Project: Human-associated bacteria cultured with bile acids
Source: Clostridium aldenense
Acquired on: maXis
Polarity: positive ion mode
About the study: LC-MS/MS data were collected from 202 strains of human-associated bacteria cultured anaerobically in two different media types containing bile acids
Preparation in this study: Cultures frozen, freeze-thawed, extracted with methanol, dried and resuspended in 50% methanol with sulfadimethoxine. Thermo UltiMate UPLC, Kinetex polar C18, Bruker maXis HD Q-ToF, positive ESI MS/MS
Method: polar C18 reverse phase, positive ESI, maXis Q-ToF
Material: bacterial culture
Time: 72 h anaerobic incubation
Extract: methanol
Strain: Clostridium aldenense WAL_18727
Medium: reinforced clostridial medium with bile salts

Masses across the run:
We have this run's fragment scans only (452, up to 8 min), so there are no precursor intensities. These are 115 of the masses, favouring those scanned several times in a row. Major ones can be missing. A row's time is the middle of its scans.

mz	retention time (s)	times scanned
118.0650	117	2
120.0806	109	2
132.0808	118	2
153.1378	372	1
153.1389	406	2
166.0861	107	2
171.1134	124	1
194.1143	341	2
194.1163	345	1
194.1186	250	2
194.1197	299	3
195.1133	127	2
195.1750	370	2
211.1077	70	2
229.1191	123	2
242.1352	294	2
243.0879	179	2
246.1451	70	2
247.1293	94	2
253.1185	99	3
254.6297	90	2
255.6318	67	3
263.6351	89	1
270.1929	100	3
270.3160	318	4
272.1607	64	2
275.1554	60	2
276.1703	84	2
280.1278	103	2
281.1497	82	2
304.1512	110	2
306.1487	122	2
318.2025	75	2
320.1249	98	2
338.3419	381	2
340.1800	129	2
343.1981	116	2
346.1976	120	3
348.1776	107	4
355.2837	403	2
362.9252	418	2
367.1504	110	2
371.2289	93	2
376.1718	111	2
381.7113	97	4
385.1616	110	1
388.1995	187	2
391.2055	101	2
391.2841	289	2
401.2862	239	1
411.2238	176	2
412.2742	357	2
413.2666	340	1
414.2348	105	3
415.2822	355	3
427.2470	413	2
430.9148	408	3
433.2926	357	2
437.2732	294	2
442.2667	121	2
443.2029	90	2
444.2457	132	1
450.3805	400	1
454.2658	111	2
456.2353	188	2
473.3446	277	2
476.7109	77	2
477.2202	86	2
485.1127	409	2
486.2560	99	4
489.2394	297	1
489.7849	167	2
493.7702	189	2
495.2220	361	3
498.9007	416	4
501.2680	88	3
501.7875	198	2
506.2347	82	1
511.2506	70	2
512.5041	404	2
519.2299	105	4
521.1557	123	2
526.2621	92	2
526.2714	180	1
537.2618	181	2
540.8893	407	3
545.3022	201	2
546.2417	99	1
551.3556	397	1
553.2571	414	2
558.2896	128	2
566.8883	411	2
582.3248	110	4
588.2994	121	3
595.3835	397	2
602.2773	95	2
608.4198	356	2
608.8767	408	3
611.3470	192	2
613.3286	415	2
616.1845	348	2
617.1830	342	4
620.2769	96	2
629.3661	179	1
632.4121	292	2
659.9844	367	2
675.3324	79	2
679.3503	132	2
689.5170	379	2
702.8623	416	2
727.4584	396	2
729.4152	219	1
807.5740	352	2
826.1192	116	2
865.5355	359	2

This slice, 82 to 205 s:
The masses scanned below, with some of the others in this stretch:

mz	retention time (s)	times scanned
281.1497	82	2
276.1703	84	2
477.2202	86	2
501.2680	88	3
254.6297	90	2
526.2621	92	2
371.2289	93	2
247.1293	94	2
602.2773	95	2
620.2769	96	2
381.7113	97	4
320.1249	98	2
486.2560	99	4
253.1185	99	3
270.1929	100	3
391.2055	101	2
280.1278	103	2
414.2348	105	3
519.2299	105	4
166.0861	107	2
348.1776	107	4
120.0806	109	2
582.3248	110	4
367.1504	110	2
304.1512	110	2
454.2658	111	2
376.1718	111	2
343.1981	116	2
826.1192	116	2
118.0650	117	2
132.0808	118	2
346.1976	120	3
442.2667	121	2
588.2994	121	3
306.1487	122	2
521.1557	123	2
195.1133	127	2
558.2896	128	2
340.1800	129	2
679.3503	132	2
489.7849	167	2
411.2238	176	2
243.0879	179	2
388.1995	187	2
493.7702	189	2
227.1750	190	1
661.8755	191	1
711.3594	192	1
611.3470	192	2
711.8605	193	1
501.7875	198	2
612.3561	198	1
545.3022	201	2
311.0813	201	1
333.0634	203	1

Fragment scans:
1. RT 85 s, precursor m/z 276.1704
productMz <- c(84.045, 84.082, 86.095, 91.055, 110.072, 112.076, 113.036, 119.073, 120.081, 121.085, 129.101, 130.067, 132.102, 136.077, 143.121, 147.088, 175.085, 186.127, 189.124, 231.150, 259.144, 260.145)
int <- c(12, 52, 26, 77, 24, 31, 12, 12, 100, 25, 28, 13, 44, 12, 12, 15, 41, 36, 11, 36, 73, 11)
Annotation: The ion is C15H22N3O2+. Likely class: Carboxylic acids and derivatives.
Peaks: 84.045 = C4H6NO+ (C11H16N2O lost); 86.095 = C5H12N+ (C10H10N2O2 lost); 91.055 = C7H7+ (C8H15N3O2 lost); 110.072 = C5H8N3+ (C10H14O2 lost); 112.076 = C6H10NO+ (C9H12N2O lost); 119.073 = C8H9N+•; 120.081 = C8H10N+ (C7H12N2O2 lost); 132.102 = C6H14NO2+ (C9H8N2 lost); 186.127 = C13H16N+ (C2H6N2O2 lost); 231.150 = C14H19N2O+ (CH3NO lost); 259.144 = C15H19N2O2+ (NH3 lost)
Candidates for C15H21N3O2 [M+H]+, with the chance of each: 3-(4-aminobutyl)-6-benzylpiperazine-2,5-dione, NCCCCC1NC(=O)C(Cc2ccccc2)NC1=O 0.41; other 0.59

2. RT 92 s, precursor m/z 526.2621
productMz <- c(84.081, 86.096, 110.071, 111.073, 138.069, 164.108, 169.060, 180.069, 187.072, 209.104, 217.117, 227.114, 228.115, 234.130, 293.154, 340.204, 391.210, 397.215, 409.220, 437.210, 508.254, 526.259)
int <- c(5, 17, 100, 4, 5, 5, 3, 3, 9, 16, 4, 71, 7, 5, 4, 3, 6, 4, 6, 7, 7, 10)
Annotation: C22H36N7O8+; most likely C22H35N7O8 as [M+H]+. No structure assigned.
Peaks: 84.081 = C5H10N+; 86.096 = C5H12N+; 110.071 = C5H8N3+; 164.108 = C10H14NO+; 209.104 = C9H13N4O2+; 227.114 = C9H15N4O3+; 409.220 = C18H29N6O5+ (C4H7NO3 lost); 508.254 = C22H34N7O7+ (H2O lost)
Candidates for C22H35N7O8 [M+H]+, with the chance of each: CCC(C)C(NC(=O)CNC(=O)C(N)CCC(=O)O)C(=O)NC(Cc1cnc[nH]1)C(=O)NC(C)C(=O)O (in silico) 0.14; CC(C)CC(NC(=O)CNC(=O)C(N)CCC(=O)O)C(=O)NC(Cc1cnc[nH]1)C(=O)NC(C)C(=O)O 0.08; other 0.78

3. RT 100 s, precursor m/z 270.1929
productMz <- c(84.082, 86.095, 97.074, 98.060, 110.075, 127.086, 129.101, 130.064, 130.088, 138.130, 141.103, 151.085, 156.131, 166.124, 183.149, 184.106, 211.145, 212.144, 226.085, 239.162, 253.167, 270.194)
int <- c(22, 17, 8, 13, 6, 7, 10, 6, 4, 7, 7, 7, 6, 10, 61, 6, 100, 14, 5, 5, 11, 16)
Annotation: C12H24N5O2+; most likely C12H23N5O2 as [M+H]+. No structure assigned. Likely class: Carboxylic acids and derivatives.
Peaks: 84.082 = C5H10N+ (C7H14N4O2 lost); 98.060 = C5H8NO+ (C7H16N4O lost); 127.086 = C6H11N2O+ (C6H13N3O lost); 130.064 = C9H8N+; 141.103 = C7H13N2O+ (C5H11N3O lost); 183.149 = C10H19N2O+ (C2H5N3O lost); 211.145 = C11H19N2O2+ (CH5N3 lost); 253.167 = C12H21N4O2+ (NH3 lost); 270.194 = C12H24N5O2+ (precursor)
Candidates for C12H23N5O2 [M+H]+, with the chance of each: cyclo(L-Leu-Arg), CC(C)CC1NC(=O)C(CCCNC(=N)N)NC1=O 0.49; CCC(C)C1NC(=O)C(CCCNC(=N)N)NC1=O (in silico) 0.08; other 0.43

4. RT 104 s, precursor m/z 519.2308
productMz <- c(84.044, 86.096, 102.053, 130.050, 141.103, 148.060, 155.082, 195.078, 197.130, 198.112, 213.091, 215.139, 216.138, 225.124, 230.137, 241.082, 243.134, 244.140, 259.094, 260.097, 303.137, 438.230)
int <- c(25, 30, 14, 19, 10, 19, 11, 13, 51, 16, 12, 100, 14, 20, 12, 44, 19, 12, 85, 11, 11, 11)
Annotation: C21H35N4O11+; most likely C21H34N4O11 as [M+H]+. No structure assigned. Likely class: Polypeptides.
Peaks: 84.044 = C4H6NO+; 86.096 = C5H12N+; 130.050 = C5H8NO3+; 141.103 = C7H13N2O+; 148.060 = C5H10NO4+; 155.082 = C7H11N2O2+; 197.130 = C10H17N2O2+; 198.112 = C10H16NO3+; 213.091 = C14H13O2+; 215.139 = C10H19N2O3+; 216.138 = C14H18NO+; 225.124 = C11H17N2O3+; 241.082 = C10H13N2O5+; 243.134 = C11H19N2O4+; 259.094 = C13H13N3O3+•
Candidates for C21H34N4O11 [M+H]+, with the chance of each: CC(C)CC(NC(=O)C(N)CCC(=O)O)C(=O)NC(CCC(=O)O)C(=O)NC(CCC(=O)O)C(=O)O (in silico) 0.09; CCC(C)C(NC(=O)C(N)CCC(=O)O)C(=O)NC(CCC(=O)O)C(=O)NC(CCC(=O)O)C(=O)O (in silico) 0.04; other 0.87

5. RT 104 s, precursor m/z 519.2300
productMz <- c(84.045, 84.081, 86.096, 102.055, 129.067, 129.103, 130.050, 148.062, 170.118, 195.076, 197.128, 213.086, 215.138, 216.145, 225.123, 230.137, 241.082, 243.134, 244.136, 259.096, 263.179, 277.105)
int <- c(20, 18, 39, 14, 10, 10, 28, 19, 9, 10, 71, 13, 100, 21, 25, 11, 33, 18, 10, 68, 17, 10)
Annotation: C21H35N4O11+; most likely C21H34N4O11 as [M+H]+. No structure assigned. Likely class: Polypeptides.
Peaks: 84.045 = C4H6NO+; 84.081 = C5H10N+; 86.096 = C5H12N+; 102.055 = C4H8NO2+; 129.067 = C5H9N2O2+; 129.103 = C6H13N2O+; 130.050 = C5H8NO3+; 148.062 = C8H8N2O+•; 170.118 = C9H16NO2+; 195.076 = C9H11N2O3+; 197.128 = C10H17N2O2+; 213.086 = C9H13N2O4+; 215.138 = C10H19N2O3+; 225.123 = C11H17N2O3+; 241.082 = C10H13N2O5+; 243.134 = C11H19N2O4+; 259.096 = C15H15O4+
Candidates for C21H34N4O11 [M+H]+, with the chance of each: CC(C)CC(NC(=O)C(N)CCC(=O)O)C(=O)NC(CCC(=O)O)C(=O)NC(CCC(=O)O)C(=O)O (in silico) 0.15; other 0.85

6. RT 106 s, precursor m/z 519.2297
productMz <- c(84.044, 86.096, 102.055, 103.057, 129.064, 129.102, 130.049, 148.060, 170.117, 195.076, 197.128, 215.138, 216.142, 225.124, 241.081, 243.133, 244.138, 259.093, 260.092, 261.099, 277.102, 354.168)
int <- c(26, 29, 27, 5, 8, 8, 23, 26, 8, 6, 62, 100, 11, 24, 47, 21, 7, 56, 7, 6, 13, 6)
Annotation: C21H35N4O11+; most likely C21H34N4O11 as [M+H]+. No structure assigned. Likely class: Polypeptides.
Peaks: 84.044 = C4H6NO+; 86.096 = C5H12N+; 102.055 = C4H8NO2+; 129.102 = C6H13N2O+; 130.049 = C5H8NO3+; 148.060 = C5H10NO4+; 195.076 = C9H11N2O3+; 197.128 = C10H17N2O2+; 215.138 = C10H19N2O3+; 225.124 = C11H17N2O3+; 241.081 = C10H13N2O5+; 243.133 = C11H19N2O4+; 259.093 = C10H15N2O6+; 260.092 = C14H14NO4+; 277.102 = C10H17N2O7+
Candidates for C21H34N4O11 [M+H]+, with the chance of each: CC(C)CC(NC(=O)C(N)CCC(=O)O)C(=O)NC(CCC(=O)O)C(=O)NC(CCC(=O)O)C(=O)O (in silico) 0.09; CCC(C)C(NC(=O)C(N)CCC(=O)O)C(=O)NC(CCC(=O)O)C(=O)NC(CCC(=O)O)C(=O)O (in silico) 0.04; other 0.87

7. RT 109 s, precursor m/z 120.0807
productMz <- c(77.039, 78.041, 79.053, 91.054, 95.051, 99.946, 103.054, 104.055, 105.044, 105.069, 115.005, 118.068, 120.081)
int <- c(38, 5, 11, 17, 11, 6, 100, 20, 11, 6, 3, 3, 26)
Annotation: The ion is C8H10N+. Possibly formed in the source.
Peaks: 77.039 = C6H5+ (C2H5N lost); 79.053 = C6H7+ (C2H3N lost); 91.054 = C7H7+ (CH3N lost); 103.054 = C8H7+ (NH3 lost); 120.081 = C8H10N+ (precursor)

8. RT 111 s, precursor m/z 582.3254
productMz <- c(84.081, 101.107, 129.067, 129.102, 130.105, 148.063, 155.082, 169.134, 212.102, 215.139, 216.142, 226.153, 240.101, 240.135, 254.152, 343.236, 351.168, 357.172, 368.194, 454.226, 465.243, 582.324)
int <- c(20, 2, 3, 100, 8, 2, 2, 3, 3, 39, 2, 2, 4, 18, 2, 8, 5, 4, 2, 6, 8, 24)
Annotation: C26H44N7O8+; most likely C26H43N7O8 as [M+H]+. No structure assigned.
Peaks: 84.081 = C5H10N+; 129.102 = C6H13N2O+; 215.139 = C10H19N2O3+; 240.135 = C11H18N3O3+; 357.172 = C10H25N6O8+; 582.324 = C26H44N7O8+ (precursor)

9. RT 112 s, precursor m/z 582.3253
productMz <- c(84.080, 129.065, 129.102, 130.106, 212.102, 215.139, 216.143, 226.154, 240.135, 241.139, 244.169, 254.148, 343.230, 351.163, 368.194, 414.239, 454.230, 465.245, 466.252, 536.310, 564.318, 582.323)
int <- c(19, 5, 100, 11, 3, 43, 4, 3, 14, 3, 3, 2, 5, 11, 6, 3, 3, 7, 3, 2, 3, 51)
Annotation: C26H44N7O8+; most likely C26H43N7O8 as [M+H]+. No structure assigned. Likely class: Polypeptides.
Peaks: 84.080 = C5H10N+; 129.065 = C5H9N2O2+; 129.102 = C6H13N2O+; 215.139 = C10H19N2O3+; 240.135 = C11H18N3O3+; 343.230 = C11H31N6O6+; 351.163 = C11H23N6O7+; 368.194 = C16H26N5O5+; 465.245 = C21H33N6O6+ (C5H11NO2 lost); 582.323 = C26H44N7O8+ (precursor)

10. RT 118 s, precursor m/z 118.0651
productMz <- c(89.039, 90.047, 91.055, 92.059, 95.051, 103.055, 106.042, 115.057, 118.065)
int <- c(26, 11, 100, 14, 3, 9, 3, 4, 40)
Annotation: The ion is C8H8N+.
Peaks: 89.039 = C7H5+ (CH3N lost); 90.047 = C7H6+•; 91.055 = C7H7+ (HCN lost); 118.065 = C8H8N+ (precursor)

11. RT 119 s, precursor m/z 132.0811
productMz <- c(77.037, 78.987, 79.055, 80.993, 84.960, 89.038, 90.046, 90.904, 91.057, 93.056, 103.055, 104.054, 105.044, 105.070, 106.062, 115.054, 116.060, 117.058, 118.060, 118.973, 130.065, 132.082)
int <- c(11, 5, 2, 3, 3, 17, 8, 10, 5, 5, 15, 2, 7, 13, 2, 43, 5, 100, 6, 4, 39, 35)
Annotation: The ion is C9H10N+. Possibly formed in the source.
Peaks: 89.038 = C7H5+ (C2H5N lost); 103.055 = C8H7+ (CH3N lost); 105.070 = C8H9+ (HCN lost); 115.054 = C9H7+ (NH3 lost); 117.058 = C8H7N+•; 132.082 = C9H10N+ (precursor)

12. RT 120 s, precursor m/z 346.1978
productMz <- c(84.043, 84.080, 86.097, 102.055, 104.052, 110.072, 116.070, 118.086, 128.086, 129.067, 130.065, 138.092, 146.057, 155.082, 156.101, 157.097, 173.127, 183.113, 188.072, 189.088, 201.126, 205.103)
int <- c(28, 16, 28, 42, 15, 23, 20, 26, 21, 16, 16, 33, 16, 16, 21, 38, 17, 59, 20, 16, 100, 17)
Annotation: C15H28N3O6+; most likely C15H27N3O6 as [M+H]+. No structure assigned.
Peaks: 84.043 = C4H6NO+; 84.080 = C5H10N+; 86.097 = C5H12N+; 102.055 = C4H8NO2+; 116.070 = C5H10NO2+; 118.086 = C5H12NO2+; 129.067 = C5H9N2O2+; 130.065 = C9H8N+; 138.092 = C8H12NO+; 155.082 = C7H11N2O2+ (C8H17NO4 lost); 157.097 = C7H13N2O2+ (C8H15NO4 lost); 183.113 = C9H15N2O2+ (C6H13NO4 lost); 189.088 = C7H13N2O4+ (C8H15NO2 lost); 201.126 = C12H15N3+•
Candidates for C15H27N3O6 [M+H]+, with the chance of each: Glu-Val-Val, CC(C)C(NC(=O)C(NC(=O)C(N)CCC(=O)O)C(C)C)C(=O)O 0.10; other 0.90

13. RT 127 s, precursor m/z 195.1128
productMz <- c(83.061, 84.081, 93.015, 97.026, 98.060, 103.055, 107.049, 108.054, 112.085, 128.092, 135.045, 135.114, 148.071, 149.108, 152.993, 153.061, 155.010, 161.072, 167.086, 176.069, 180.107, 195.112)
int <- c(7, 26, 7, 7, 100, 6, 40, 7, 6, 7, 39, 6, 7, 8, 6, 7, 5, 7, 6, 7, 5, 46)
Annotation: The ion is C10H15N2O2+.
Peaks: 83.061 = C4H7N2+ (C6H8O2 lost); 84.081 = C5H10N+ (C5H5NO2 lost); 98.060 = C5H8NO+ (C5H7NO lost); 107.049 = C7H7O+ (C3H8N2O lost); 135.045 = C8H7O2+ (C2H8N2 lost); 149.108 = C9H13N2+ (CH2O2 lost); 195.112 = C10H15N2O2+ (precursor)

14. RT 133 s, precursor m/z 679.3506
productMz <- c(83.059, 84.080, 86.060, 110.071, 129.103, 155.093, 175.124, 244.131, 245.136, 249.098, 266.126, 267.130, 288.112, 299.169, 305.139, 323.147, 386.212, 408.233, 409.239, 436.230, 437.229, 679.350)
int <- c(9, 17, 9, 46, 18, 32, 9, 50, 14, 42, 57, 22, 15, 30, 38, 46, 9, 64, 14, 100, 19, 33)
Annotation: C29H47N10O9+; most likely C29H46N10O9 as [M+H]+. No structure assigned.
Peaks: 84.080 = C5H10N+; 86.060 = C4H8NO+; 110.071 = C5H8N3+; 129.103 = C6H13N2O+; 155.093 = C6H11N4O+; 175.124 = C11H15N2+; 244.131 = C11H14N7+; 249.098 = C11H13N4O3+; 266.126 = C11H16N5O3+; 679.350 = C29H47N10O9+ (precursor)
Candidates for C29H46N10O9 [M+H]+, with the chance of each: CC(C)CC(NC(=O)CNC(=O)C(CCC(N)=O)NC(=O)C(N)Cc1cnc[nH]1)C(=O)N1CCCC1C(=O)NC(CCC(N)=O)C(=O)O 0.46; CCC(C)C(NC(=O)CNC(=O)C(CCC(N)=O)NC(=O)C(N)Cc1cnc[nH]1)C(=O)N1CCCC1C(=O)NC(CCC(N)=O)C(=O)O (in silico) 0.05; other 0.49

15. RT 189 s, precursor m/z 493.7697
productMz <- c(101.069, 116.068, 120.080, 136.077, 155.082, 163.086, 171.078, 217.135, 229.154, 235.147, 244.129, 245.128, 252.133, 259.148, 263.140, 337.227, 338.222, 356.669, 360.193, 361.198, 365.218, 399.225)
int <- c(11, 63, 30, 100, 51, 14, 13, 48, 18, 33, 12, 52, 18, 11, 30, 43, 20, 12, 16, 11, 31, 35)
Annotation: By mass alone: 136.077 C8H10NO+, 120.080 C8H10N+. Formula: undetermined. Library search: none.

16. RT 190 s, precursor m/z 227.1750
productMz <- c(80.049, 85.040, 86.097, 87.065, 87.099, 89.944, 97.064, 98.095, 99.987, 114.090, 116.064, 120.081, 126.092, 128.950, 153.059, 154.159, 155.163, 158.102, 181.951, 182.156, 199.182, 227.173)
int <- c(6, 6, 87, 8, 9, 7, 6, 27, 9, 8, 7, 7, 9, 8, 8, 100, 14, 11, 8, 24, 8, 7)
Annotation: C12H23N2O2+; most likely C12H22N2O2 as [M+H]+. No structure assigned. Likely class: Carboxylic acids and derivatives. A better scan would help confirm this.
Peaks: 80.049 = C5H6N+ (C7H17NO2 lost); 85.040 = C3H5N2O+ (C9H18O lost); 86.097 = C5H12N+ (C7H11NO2 lost); 97.064 = C6H9O+ (C6H14N2O lost); 120.081 = C8H10N+; 126.092 = C7H12NO+ (C5H11NO lost); 154.159 = C10H20N+ (C2H3NO2 lost); 227.173 = C12H23N2O2+ (precursor)
Candidates for C12H22N2O2 [M+H]+, with the chance of each: Cyclo(L-leucyl-leucyl), CC(C)CC1NC(=O)C(CC(C)C)NC1=O 0.30; Cyclo-(Leu-Ile), CCC(C)C1N=C(O)C(CC(C)C)N=C1O 0.09; cyclo(L-isoleucyl-isoleucyl), CCC(C)C1NC(=O)C(C(C)CC)NC1=O 0.05; other 0.56

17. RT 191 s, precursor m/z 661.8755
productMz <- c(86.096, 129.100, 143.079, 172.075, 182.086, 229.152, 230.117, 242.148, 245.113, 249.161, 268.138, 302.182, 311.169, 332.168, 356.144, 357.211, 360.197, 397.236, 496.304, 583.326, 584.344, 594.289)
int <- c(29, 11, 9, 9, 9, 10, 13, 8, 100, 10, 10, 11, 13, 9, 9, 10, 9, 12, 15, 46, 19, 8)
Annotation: By mass alone: 86.096 C5H12N+. Formula: undetermined. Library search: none.

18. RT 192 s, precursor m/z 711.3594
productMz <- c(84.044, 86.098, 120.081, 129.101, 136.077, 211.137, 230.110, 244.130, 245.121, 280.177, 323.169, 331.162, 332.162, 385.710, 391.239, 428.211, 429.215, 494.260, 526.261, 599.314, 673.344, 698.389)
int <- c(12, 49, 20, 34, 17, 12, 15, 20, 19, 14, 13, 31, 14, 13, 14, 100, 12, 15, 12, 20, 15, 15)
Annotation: By mass alone: 120.081 C8H10N+, 84.044 C4H6NO+. Formula: undetermined. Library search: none.

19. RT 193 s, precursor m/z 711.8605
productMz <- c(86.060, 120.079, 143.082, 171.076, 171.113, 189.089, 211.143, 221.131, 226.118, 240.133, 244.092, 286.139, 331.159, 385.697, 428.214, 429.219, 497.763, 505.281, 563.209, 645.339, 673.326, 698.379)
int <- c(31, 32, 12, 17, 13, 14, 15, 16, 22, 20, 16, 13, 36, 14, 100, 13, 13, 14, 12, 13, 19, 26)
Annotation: By mass alone: 171.076 C7H11N2O3+, 86.060 C4H8NO+. Formula: undetermined. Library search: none.

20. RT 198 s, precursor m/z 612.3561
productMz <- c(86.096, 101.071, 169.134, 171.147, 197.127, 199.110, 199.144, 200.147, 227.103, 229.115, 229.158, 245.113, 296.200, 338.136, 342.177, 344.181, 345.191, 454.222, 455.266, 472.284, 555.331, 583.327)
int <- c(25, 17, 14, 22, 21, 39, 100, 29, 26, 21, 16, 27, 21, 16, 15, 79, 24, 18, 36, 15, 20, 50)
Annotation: By mass alone: 169.134 C9H17N2O+, 101.071 C4H9N2O+, 86.096 C5H12N+. Formula: undetermined. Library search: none.

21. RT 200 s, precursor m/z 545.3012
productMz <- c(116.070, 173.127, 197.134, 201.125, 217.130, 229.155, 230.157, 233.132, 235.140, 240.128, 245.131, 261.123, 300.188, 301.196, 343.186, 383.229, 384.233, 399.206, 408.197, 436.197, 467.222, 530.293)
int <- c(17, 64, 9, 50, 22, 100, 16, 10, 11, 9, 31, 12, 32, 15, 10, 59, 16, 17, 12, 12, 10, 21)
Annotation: By mass alone: 116.070 C5H10NO2+. Formula: undetermined. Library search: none.

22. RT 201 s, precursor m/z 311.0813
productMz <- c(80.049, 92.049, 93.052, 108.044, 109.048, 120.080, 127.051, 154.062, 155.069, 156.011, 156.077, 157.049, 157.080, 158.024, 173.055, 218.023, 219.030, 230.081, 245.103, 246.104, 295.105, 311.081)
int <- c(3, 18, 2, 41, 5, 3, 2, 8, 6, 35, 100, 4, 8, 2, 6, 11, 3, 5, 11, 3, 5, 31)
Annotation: Likely Sulfadimethoxine, COc1cc(NS(=O)(=O)c2ccc(N)cc2)nc(OC)n1 (C12H14N4O4S, [M+H]+). Likely class: Benzene and substituted derivatives.
Peaks: 92.049 = C6H6N+ from *c1ccc(N)cc1; 108.044 = C6H6NO+; 155.069 = C8H11O3+ (C4H4N4OS lost); 156.011 = C6H6NO2S+ from *S(=O)(=O)c1ccc(N)cc1; 156.077 = C6H10N3O2+ from *Nc1cc(OC)nc(OC)n1; 173.055 = C6H9N2O4+ (C6H6N2S lost); 218.023 = C6H8N3O4S+ from *S(=O)(=O)Nc1cc(OC)nc(OC)n1; 245.103 = C12H13N4O2+ (H2O2S lost); 311.081 = C12H15N4O4S+ (precursor)
Candidates for C12H14N4O4S [M+H]+, with the chance of each: Sulfadimethoxine, COc1cc(NS(=O)(=O)c2ccc(N)cc2)nc(OC)n1 0.78; sulphamoprine, COc1cc(OC)nc(NS(=O)(=O)c2ccc(N)cc2)n1 0.09; Sulfadoxine, COc1ncnc(NS(=O)(=O)c2ccc(N)cc2)c1OC 0.05; other 0.08

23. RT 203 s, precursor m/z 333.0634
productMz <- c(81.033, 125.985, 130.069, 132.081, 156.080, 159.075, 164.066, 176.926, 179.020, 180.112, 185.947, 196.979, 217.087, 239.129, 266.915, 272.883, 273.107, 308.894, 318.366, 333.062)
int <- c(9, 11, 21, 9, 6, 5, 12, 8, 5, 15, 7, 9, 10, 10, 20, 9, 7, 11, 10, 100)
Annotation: Appears at about the same time as scan 22, and together they fit one molecule, C12H14N4O4S, as [M+H]+ there and [M+Na]+ here. From this scan alone: Tentatively Sulfadoxine, COc1ncnc(NS(=O)(=O)c2ccc(N)cc2)c1OC (C12H14N4O4S, [M+Na]+). Another ion of the same compound would help confirm this.
Peaks: 81.033 = C5H5O+; 125.985 = CH4NO4S+; 130.069 = C6H12NS+; 132.081 = C9H10N+; 156.080 = C11H10N+ (CH4N3NaO4S lost); 164.066 = C4H10N3O4+ (C8H4NNaS lost); 180.112 = C9H14N3O+ (C3NNaO3S lost); 333.062 = C12H14N4NaO4S+ (precursor)

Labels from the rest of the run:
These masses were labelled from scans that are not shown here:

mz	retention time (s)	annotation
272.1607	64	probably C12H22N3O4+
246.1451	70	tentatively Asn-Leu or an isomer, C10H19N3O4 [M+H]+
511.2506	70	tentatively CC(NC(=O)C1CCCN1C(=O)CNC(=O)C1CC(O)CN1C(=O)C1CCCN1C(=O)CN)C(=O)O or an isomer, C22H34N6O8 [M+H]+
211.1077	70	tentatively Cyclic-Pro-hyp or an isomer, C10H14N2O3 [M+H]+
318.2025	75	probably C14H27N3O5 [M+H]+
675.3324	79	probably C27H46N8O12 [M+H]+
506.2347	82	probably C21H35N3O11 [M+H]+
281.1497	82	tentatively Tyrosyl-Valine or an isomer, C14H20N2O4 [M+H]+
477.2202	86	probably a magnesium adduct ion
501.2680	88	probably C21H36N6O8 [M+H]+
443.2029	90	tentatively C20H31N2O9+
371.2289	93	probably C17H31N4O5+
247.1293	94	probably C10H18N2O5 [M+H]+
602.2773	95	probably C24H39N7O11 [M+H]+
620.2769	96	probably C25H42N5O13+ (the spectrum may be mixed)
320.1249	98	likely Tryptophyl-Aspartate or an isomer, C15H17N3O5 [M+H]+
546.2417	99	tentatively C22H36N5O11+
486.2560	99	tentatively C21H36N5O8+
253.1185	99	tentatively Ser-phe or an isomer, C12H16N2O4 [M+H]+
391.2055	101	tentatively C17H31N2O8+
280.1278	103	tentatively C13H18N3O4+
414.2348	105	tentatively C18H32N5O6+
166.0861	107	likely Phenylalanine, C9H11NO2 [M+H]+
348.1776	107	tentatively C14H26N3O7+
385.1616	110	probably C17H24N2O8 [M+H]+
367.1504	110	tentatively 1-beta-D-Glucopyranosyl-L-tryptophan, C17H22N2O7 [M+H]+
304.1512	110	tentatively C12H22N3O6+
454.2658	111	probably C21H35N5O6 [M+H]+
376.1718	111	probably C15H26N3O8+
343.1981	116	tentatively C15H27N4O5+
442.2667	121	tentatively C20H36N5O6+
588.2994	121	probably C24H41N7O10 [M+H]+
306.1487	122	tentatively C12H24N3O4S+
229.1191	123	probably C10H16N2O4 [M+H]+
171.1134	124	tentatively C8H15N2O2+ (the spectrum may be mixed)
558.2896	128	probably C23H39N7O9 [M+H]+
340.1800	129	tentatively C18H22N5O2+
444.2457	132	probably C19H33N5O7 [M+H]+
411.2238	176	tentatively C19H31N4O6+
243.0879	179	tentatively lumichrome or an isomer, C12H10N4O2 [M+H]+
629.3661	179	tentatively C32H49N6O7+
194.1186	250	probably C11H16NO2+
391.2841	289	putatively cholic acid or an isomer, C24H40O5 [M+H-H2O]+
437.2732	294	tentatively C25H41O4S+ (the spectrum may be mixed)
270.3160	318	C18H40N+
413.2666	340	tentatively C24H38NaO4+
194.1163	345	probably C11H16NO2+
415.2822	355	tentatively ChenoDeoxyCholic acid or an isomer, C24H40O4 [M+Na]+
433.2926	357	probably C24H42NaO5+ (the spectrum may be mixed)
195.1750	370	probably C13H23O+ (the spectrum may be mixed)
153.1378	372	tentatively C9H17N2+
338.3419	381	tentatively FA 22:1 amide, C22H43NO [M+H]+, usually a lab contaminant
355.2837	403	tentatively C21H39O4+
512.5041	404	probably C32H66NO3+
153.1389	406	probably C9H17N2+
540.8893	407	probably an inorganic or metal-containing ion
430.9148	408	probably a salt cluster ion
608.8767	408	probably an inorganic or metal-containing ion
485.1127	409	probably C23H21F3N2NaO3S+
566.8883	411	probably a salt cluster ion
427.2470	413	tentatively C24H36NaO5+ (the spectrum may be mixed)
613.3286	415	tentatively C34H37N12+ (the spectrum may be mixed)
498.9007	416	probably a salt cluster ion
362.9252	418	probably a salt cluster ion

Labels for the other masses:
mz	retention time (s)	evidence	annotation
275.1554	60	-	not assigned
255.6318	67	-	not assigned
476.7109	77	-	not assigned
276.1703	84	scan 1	C15H22N3O2+
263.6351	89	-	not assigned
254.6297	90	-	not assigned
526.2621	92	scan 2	probably C22H35N7O8 [M+H]+
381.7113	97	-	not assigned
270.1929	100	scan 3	probably C12H23N5O2 [M+H]+
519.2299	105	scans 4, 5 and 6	probably C21H34N4O11 [M+H]+
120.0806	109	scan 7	C8H10N+
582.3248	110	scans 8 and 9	probably C26H43N7O8 [M+H]+
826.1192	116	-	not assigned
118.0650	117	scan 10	C8H8N+
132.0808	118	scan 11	C9H10N+
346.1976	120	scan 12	probably C15H27N3O6 [M+H]+
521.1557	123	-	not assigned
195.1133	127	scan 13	C10H15N2O2+
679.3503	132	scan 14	probably C29H46N10O9 [M+H]+
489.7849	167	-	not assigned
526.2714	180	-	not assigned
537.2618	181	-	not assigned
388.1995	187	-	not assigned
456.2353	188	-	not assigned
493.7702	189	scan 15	not assigned
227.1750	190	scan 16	probably C12H22N2O2 [M+H]+
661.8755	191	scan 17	not assigned
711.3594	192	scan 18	not assigned
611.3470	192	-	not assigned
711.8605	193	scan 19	not assigned
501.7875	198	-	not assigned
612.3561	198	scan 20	not assigned
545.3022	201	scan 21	not assigned
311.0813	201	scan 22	likely Sulfadimethoxine, C12H14N4O4S [M+H]+, often an added standard
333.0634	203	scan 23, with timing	tentatively Sulfadoxine, C12H14N4O4S [M+Na]+, often an added standard, though it may just be [M+Na]+ of the molecule that gives 311.0813 (likely Sulfadimethoxine), often an added standard
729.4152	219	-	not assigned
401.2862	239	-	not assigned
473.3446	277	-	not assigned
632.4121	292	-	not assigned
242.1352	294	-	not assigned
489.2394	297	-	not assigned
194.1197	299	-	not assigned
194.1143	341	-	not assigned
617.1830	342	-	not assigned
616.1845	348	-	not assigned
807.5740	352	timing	probably [2M+Na]+ of the molecule that gives 415.2822 (tentatively ChenoDeoxyCholic acid or an isomer)
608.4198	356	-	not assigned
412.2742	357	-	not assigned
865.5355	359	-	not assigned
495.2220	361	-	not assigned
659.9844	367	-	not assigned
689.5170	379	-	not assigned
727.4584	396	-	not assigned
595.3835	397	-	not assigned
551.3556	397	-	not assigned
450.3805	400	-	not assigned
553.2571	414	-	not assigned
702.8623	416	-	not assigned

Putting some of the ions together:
- At 355 s, 2 masses probably come from one molecule, tentatively ChenoDeoxyCholic acid or an isomer (C24H40O4): 415.2822 [M+Na]+ and 807.5740 [2M+Na]+.